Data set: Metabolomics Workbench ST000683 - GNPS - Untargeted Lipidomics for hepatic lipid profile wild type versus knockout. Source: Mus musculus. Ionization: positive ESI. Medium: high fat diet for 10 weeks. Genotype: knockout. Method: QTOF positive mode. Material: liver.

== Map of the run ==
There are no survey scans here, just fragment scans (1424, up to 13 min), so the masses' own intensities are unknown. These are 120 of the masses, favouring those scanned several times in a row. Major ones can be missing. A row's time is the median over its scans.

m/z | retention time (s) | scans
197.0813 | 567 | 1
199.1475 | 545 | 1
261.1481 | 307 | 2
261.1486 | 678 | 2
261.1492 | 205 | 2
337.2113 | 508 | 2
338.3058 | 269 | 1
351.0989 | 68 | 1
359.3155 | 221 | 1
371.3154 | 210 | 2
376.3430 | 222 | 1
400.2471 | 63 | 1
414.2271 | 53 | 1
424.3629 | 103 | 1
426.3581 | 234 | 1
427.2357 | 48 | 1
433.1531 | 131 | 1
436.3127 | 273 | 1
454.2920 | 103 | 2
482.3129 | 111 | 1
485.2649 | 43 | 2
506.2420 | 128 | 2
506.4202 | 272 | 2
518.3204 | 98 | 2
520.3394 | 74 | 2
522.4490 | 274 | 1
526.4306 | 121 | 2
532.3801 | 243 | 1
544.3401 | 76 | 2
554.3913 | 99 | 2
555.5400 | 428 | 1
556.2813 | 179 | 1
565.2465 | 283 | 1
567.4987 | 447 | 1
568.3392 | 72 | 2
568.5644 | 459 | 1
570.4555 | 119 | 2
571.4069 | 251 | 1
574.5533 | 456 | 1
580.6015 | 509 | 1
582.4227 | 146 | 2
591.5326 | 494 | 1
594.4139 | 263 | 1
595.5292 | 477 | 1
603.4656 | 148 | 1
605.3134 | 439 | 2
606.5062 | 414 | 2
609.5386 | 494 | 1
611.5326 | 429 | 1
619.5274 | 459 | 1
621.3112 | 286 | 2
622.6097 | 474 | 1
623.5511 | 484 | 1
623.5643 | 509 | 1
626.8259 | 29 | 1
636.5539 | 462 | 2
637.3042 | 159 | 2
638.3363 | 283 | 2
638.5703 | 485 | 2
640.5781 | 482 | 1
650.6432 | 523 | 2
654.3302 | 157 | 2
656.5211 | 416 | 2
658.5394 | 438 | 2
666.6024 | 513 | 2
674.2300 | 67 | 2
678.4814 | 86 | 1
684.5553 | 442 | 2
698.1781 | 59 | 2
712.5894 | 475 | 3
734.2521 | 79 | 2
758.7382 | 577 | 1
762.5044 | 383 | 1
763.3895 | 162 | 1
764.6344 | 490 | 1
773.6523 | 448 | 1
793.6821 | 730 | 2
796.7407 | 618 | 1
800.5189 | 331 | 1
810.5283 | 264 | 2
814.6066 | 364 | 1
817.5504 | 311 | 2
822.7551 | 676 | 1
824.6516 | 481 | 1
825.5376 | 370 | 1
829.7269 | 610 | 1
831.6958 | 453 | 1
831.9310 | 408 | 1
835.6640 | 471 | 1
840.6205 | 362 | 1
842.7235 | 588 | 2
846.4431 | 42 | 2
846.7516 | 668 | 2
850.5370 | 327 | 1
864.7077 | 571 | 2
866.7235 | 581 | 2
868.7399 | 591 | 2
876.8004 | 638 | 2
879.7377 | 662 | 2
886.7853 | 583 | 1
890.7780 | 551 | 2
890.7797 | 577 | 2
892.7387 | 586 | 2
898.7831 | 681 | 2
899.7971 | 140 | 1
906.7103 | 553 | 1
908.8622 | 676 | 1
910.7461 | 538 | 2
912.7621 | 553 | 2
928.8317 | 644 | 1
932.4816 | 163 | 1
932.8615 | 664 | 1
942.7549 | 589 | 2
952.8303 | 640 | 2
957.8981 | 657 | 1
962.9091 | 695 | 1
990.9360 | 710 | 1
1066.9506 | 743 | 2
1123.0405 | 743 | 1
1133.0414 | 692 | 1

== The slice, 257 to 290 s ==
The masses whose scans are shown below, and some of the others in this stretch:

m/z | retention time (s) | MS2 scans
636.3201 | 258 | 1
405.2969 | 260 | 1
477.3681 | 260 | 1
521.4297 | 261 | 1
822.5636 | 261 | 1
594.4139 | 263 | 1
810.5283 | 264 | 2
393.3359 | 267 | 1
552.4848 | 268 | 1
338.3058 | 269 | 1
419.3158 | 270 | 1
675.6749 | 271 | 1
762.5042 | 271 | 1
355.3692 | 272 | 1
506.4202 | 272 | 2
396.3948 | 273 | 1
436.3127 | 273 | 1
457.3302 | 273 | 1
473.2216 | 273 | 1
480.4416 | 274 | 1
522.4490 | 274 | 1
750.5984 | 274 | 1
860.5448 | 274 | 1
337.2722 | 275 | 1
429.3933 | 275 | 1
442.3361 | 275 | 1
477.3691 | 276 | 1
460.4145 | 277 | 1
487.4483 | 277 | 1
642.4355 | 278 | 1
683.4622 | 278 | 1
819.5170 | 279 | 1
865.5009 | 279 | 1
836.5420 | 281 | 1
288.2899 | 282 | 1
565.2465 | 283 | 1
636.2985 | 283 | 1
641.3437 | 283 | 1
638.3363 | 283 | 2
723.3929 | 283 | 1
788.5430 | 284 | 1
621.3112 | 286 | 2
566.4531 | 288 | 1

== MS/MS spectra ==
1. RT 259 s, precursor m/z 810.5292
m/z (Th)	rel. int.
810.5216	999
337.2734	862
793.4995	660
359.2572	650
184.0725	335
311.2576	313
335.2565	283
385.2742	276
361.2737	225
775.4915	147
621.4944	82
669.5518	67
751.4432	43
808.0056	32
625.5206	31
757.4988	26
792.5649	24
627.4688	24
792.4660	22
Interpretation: Ion formula probably C44H77NO10P+.
Peak formulas, by exact mass: m/z 810.5216 C44H77NO10P+ precursor | m/z 793.4995 C44H74O10P+ (loss of NH3) | m/z 775.4915 C44H72O9P+ (loss of H2O + NH3) | m/z 361.2737 C23H37O3+ | m/z 359.2572 C23H35O3+ | m/z 337.2734 C21H37O3+ | m/z 335.2565 C21H35O3+ | m/z 311.2576 C19H35O3+ | m/z 184.0725 C5H15NO4P+

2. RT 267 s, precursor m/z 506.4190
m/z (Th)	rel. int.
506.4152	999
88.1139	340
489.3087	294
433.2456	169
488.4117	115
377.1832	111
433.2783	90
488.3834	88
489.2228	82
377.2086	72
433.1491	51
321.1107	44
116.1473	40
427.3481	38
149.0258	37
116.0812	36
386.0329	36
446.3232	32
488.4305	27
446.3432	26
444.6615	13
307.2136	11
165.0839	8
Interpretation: Precursor loses H2O to 488.4117. Small ions: 116.0812 C4H10N3O+.

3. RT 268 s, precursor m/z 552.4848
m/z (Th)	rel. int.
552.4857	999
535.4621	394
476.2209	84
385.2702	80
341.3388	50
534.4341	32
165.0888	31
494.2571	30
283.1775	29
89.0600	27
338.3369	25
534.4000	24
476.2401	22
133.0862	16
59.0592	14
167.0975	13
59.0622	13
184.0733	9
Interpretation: Ion formula probably C30H66NO7+. This scan alone may not settle the call.

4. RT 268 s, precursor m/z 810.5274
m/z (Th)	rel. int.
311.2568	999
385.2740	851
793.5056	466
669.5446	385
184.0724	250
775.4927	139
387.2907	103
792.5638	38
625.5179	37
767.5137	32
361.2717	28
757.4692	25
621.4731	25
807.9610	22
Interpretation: Composition C44H77NO10P+; not identified further. Class: Glycerophospholipids.
Peak formulas, by exact mass: m/z 793.5056 C44H74O10P+ (loss of NH3) | m/z 775.4927 C44H72O9P+ (loss of H2O + NH3) | m/z 669.5446 C43H73O5+ (loss of CH4NO5P) | m/z 387.2907 C25H39O3+ | m/z 311.2568 C19H35O3+ | m/z 184.0724 C5H15NO4P+

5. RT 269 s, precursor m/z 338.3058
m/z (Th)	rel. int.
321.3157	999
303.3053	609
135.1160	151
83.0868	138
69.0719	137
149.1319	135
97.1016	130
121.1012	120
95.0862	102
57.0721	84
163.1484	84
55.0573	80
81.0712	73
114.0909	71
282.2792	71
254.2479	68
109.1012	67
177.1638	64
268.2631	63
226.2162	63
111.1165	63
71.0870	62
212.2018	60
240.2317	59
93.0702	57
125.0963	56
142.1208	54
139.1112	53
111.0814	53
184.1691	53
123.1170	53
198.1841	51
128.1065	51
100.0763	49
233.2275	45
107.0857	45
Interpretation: Small ions: 163.1484 C12H19+, 123.1170 C9H15+, 121.1012 C9H13+, 111.1165 C8H15+, 111.0814 C7H11O+, 109.1012 C8H13+, 97.1016 C7H13+, 95.0862 C7H11+, 93.0702 C7H9+, 83.0868 C6H11+.

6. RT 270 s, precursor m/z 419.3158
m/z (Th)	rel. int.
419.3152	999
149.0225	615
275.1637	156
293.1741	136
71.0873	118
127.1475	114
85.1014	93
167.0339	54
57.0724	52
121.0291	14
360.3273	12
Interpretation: Composition C26H43O4+; not identified further. Class: Benzene and substituted derivatives.
Peak formulas, by exact mass: m/z 419.3152 C26H43O4+ precursor | m/z 293.1741 C17H25O4+ (loss of C9H18) | m/z 275.1637 C17H23O3+ (loss of C9H20O) | m/z 167.0339 C8H7O4+ | m/z 149.0225 C8H5O3+ | m/z 127.1475 C9H19+ | m/z 85.1014 C6H13+

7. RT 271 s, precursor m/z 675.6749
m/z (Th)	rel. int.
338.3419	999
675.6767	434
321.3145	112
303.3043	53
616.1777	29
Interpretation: Composition C44H87N2O2+; not identified further. Class: Fatty Acyls.
Peak formulas, by exact mass: m/z 675.6767 C44H87N2O2+ precursor | m/z 338.3419 C22H44NO+ | m/z 321.3145 C22H41O+ | m/z 303.3043 C22H39+

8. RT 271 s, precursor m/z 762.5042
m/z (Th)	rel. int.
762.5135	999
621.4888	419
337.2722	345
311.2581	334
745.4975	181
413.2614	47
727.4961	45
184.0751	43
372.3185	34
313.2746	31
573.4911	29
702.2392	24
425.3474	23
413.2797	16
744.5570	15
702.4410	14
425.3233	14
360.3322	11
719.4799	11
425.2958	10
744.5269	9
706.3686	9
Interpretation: Ion formula probably C43H73NO8P+. Class: Glycerophospholipids.
Peak formulas, by exact mass: m/z 762.5135 C43H73NO8P+ precursor | m/z 727.4961 C43H70NO6P+• | m/z 621.4888 C41H65O4+ (loss of C2H8NO4P) | m/z 337.2722 C21H37O3+ | m/z 313.2746 C19H37O3+ | m/z 311.2581 C19H35O3+ | m/z 184.0751 C12H10NO+

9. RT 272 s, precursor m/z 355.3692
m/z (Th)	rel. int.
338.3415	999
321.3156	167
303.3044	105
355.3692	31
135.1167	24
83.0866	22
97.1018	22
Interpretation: Ion formula probably C22H47N2O+.
Peak formulas, by exact mass: m/z 355.3692 C22H47N2O+ precursor | m/z 338.3415 C22H44NO+ (loss of NH3)

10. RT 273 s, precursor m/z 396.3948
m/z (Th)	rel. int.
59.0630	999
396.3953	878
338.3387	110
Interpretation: Ion formula probably C24H50N3O+. Another ion of the same compound would help confirm this. Much of the strong signal is not assigned to this ion.

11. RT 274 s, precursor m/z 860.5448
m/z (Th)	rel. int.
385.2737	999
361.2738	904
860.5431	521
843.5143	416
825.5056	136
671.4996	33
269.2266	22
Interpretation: Ion formula probably C48H79NO10P+.
Peak formulas, by exact mass: m/z 860.5431 C48H79NO10P+ precursor | m/z 843.5143 C48H76O10P+ (loss of NH3) | m/z 825.5056 C48H74O9P+ (loss of H2O + NH3) | m/z 361.2738 C23H37O3+

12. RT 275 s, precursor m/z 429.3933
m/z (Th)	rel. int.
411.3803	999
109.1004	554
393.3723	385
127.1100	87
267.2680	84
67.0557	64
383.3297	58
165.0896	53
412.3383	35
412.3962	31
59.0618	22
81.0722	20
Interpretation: Ion C26H53O4+, likely [M+H]+ of C26H52O4; structure open. Class: Fatty Acyls.
Peak formulas, by exact mass: m/z 411.3803 C26H51O3+ (loss of H2O) | m/z 393.3723 C26H49O2+ (loss of 2 H2O) | m/z 267.2680 C18H35O+ (loss of C8H18O3) | m/z 109.1004 C8H13+

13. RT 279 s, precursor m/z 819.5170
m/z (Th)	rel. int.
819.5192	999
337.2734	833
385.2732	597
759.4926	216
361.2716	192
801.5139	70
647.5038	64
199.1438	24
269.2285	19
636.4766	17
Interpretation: Ion formula probably C46H76O10P+.
Peak formulas, by exact mass: m/z 819.5192 C46H76O10P+ precursor | m/z 759.4926 C44H72O8P+ (loss of C2H4O2) | m/z 361.2716 C23H37O3+ | m/z 337.2734 C21H37O3+

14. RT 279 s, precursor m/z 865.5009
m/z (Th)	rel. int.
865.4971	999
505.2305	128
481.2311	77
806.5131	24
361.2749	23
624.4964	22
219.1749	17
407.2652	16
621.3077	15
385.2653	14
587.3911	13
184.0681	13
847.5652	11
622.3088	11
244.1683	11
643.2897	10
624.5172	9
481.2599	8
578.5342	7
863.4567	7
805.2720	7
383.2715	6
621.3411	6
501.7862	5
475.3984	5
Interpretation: Ion C48H75NaO10P+, likely [M+Na]+ of C48H75O10P; structure open. Class: Glycerophospholipids. This scan alone may not settle the call.
Peak formulas, by exact mass: m/z 865.4971 C48H75NaO10P+ precursor | m/z 505.2305 C25H39NaO7P+ | m/z 481.2311 C23H39NaO7P+ | m/z 361.2749 C23H37O3+ | m/z 219.1749 C15H23O+

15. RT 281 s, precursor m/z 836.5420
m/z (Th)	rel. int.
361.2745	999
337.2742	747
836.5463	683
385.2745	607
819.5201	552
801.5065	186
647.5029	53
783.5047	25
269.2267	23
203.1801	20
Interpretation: Ion C46H79NO10P+, likely [M+NH4]+ of C46H75O10P; structure open. Class: Glycerophospholipids.
Peak formulas, by exact mass: m/z 836.5463 C46H79NO10P+ precursor | m/z 819.5201 C46H76O10P+ (loss of NH3) | m/z 801.5065 C46H74O9P+ (loss of H2O + NH3) | m/z 361.2745 C23H37O3+ | m/z 337.2742 C21H37O3+

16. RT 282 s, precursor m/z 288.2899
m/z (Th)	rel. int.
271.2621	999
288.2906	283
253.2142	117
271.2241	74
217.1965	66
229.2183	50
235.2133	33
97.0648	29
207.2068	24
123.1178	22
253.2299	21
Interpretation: Ion formula probably C17H38NO2+.
Structure candidates for C17H34O2 [M+NH4]+, most likely first: 4,11-dimethylpentadecanoic acid, CCCCC(C)CCCCCCC(C)CCC(=O)O 0.21 | FA 17:0, CCCCCCCCCCCCCCCCC(=O)O 0.19 | other 0.60
Peak formulas, by exact mass: m/z 288.2906 C17H38NO2+ precursor | m/z 271.2621 C17H35O2+ (loss of NH3)

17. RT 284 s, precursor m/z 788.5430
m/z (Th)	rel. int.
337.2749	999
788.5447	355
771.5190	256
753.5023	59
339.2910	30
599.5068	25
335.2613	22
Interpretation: Ion C42H79NO10P+, likely [M+NH4]+ of C42H75O10P; structure open. Class: Glycerophospholipids.
Peak formulas, by exact mass: m/z 788.5447 C42H79NO10P+ precursor | m/z 771.5190 C42H76O10P+ (loss of NH3) | m/z 753.5023 C42H74O9P+ (loss of H2O + NH3) | m/z 337.2749 C21H37O3+

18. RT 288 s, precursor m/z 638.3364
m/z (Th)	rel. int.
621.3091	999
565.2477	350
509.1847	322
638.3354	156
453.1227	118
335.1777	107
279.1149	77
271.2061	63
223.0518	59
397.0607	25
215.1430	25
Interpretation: Ion formula probably C33H54NO7P2+.
Structure candidates for C33H50O7P2 [M+NH4]+, most likely first: CC(C)(C)c1ccc(OP2OCC3(CO2)COP(=O)(Oc2ccc(C(C)(C)C)cc2C(C)(C)C)OC3)c(C(C)(C)C)c1 0.39 | other 0.61
Peak formulas, by exact mass: m/z 638.3354 C33H54NO7P2+ precursor | m/z 621.3091 C33H51O7P2+ (loss of NH3) | m/z 565.2477 C29H43O7P2+ (loss of C4H11N) | m/z 509.1847 C25H35O7P2+ (loss of C8H19N) | m/z 453.1227 C21H27O7P2+ (loss of C12H27N) | m/z 271.2061 C19H27O+ | m/z 223.0518 C11H12O3P+

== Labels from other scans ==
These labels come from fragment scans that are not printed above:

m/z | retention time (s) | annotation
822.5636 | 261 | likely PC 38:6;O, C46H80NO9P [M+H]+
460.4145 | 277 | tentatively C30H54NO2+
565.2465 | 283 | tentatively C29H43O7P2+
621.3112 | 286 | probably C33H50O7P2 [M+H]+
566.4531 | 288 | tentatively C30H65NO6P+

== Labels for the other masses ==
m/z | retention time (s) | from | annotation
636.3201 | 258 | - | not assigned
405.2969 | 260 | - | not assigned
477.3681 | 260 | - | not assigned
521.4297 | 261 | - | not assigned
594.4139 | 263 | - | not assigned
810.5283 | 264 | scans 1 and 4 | tentatively C44H77NO10P+
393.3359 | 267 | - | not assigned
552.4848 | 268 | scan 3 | tentatively C30H66NO7+
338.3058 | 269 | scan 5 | not assigned
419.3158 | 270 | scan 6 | C26H43O4+
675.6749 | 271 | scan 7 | C44H87N2O2+
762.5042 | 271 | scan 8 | tentatively C43H73NO8P+
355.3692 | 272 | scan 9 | tentatively C22H47N2O+
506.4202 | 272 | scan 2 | not assigned
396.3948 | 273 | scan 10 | tentatively C24H50N3O+ (the spectrum may be mixed)
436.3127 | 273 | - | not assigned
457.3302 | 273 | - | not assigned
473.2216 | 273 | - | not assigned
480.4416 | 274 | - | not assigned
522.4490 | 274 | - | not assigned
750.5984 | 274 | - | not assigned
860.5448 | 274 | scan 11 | tentatively C48H79NO10P+
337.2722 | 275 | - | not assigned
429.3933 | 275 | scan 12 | probably C26H52O4 [M+H]+
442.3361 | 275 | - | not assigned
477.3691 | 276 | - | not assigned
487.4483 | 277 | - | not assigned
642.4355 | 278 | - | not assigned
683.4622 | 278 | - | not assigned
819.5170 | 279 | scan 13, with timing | probably [M+H]+ of the molecule that gives 836.5420 (C46H75O10P)
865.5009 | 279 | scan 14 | probably C48H75O10P [M+Na]+
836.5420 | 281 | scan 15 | probably C46H75O10P [M+NH4]+
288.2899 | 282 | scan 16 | tentatively C17H38NO2+
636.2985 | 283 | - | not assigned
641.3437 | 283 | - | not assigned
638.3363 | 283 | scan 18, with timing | probably [M+NH4]+ of the molecule that gives 621.3112 (C33H50O7P2)
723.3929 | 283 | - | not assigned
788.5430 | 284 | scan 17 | probably C42H75O10P [M+NH4]+

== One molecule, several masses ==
- At 281 s, 2 masses probably come from one molecule, C46H75O10P: 836.5420 [M+NH4]+ and 819.5170 [M+H]+.
- At 286 s, 2 masses probably come from one molecule, C33H50O7P2: 621.3112 [M+H]+ and 638.3363 [M+NH4]+.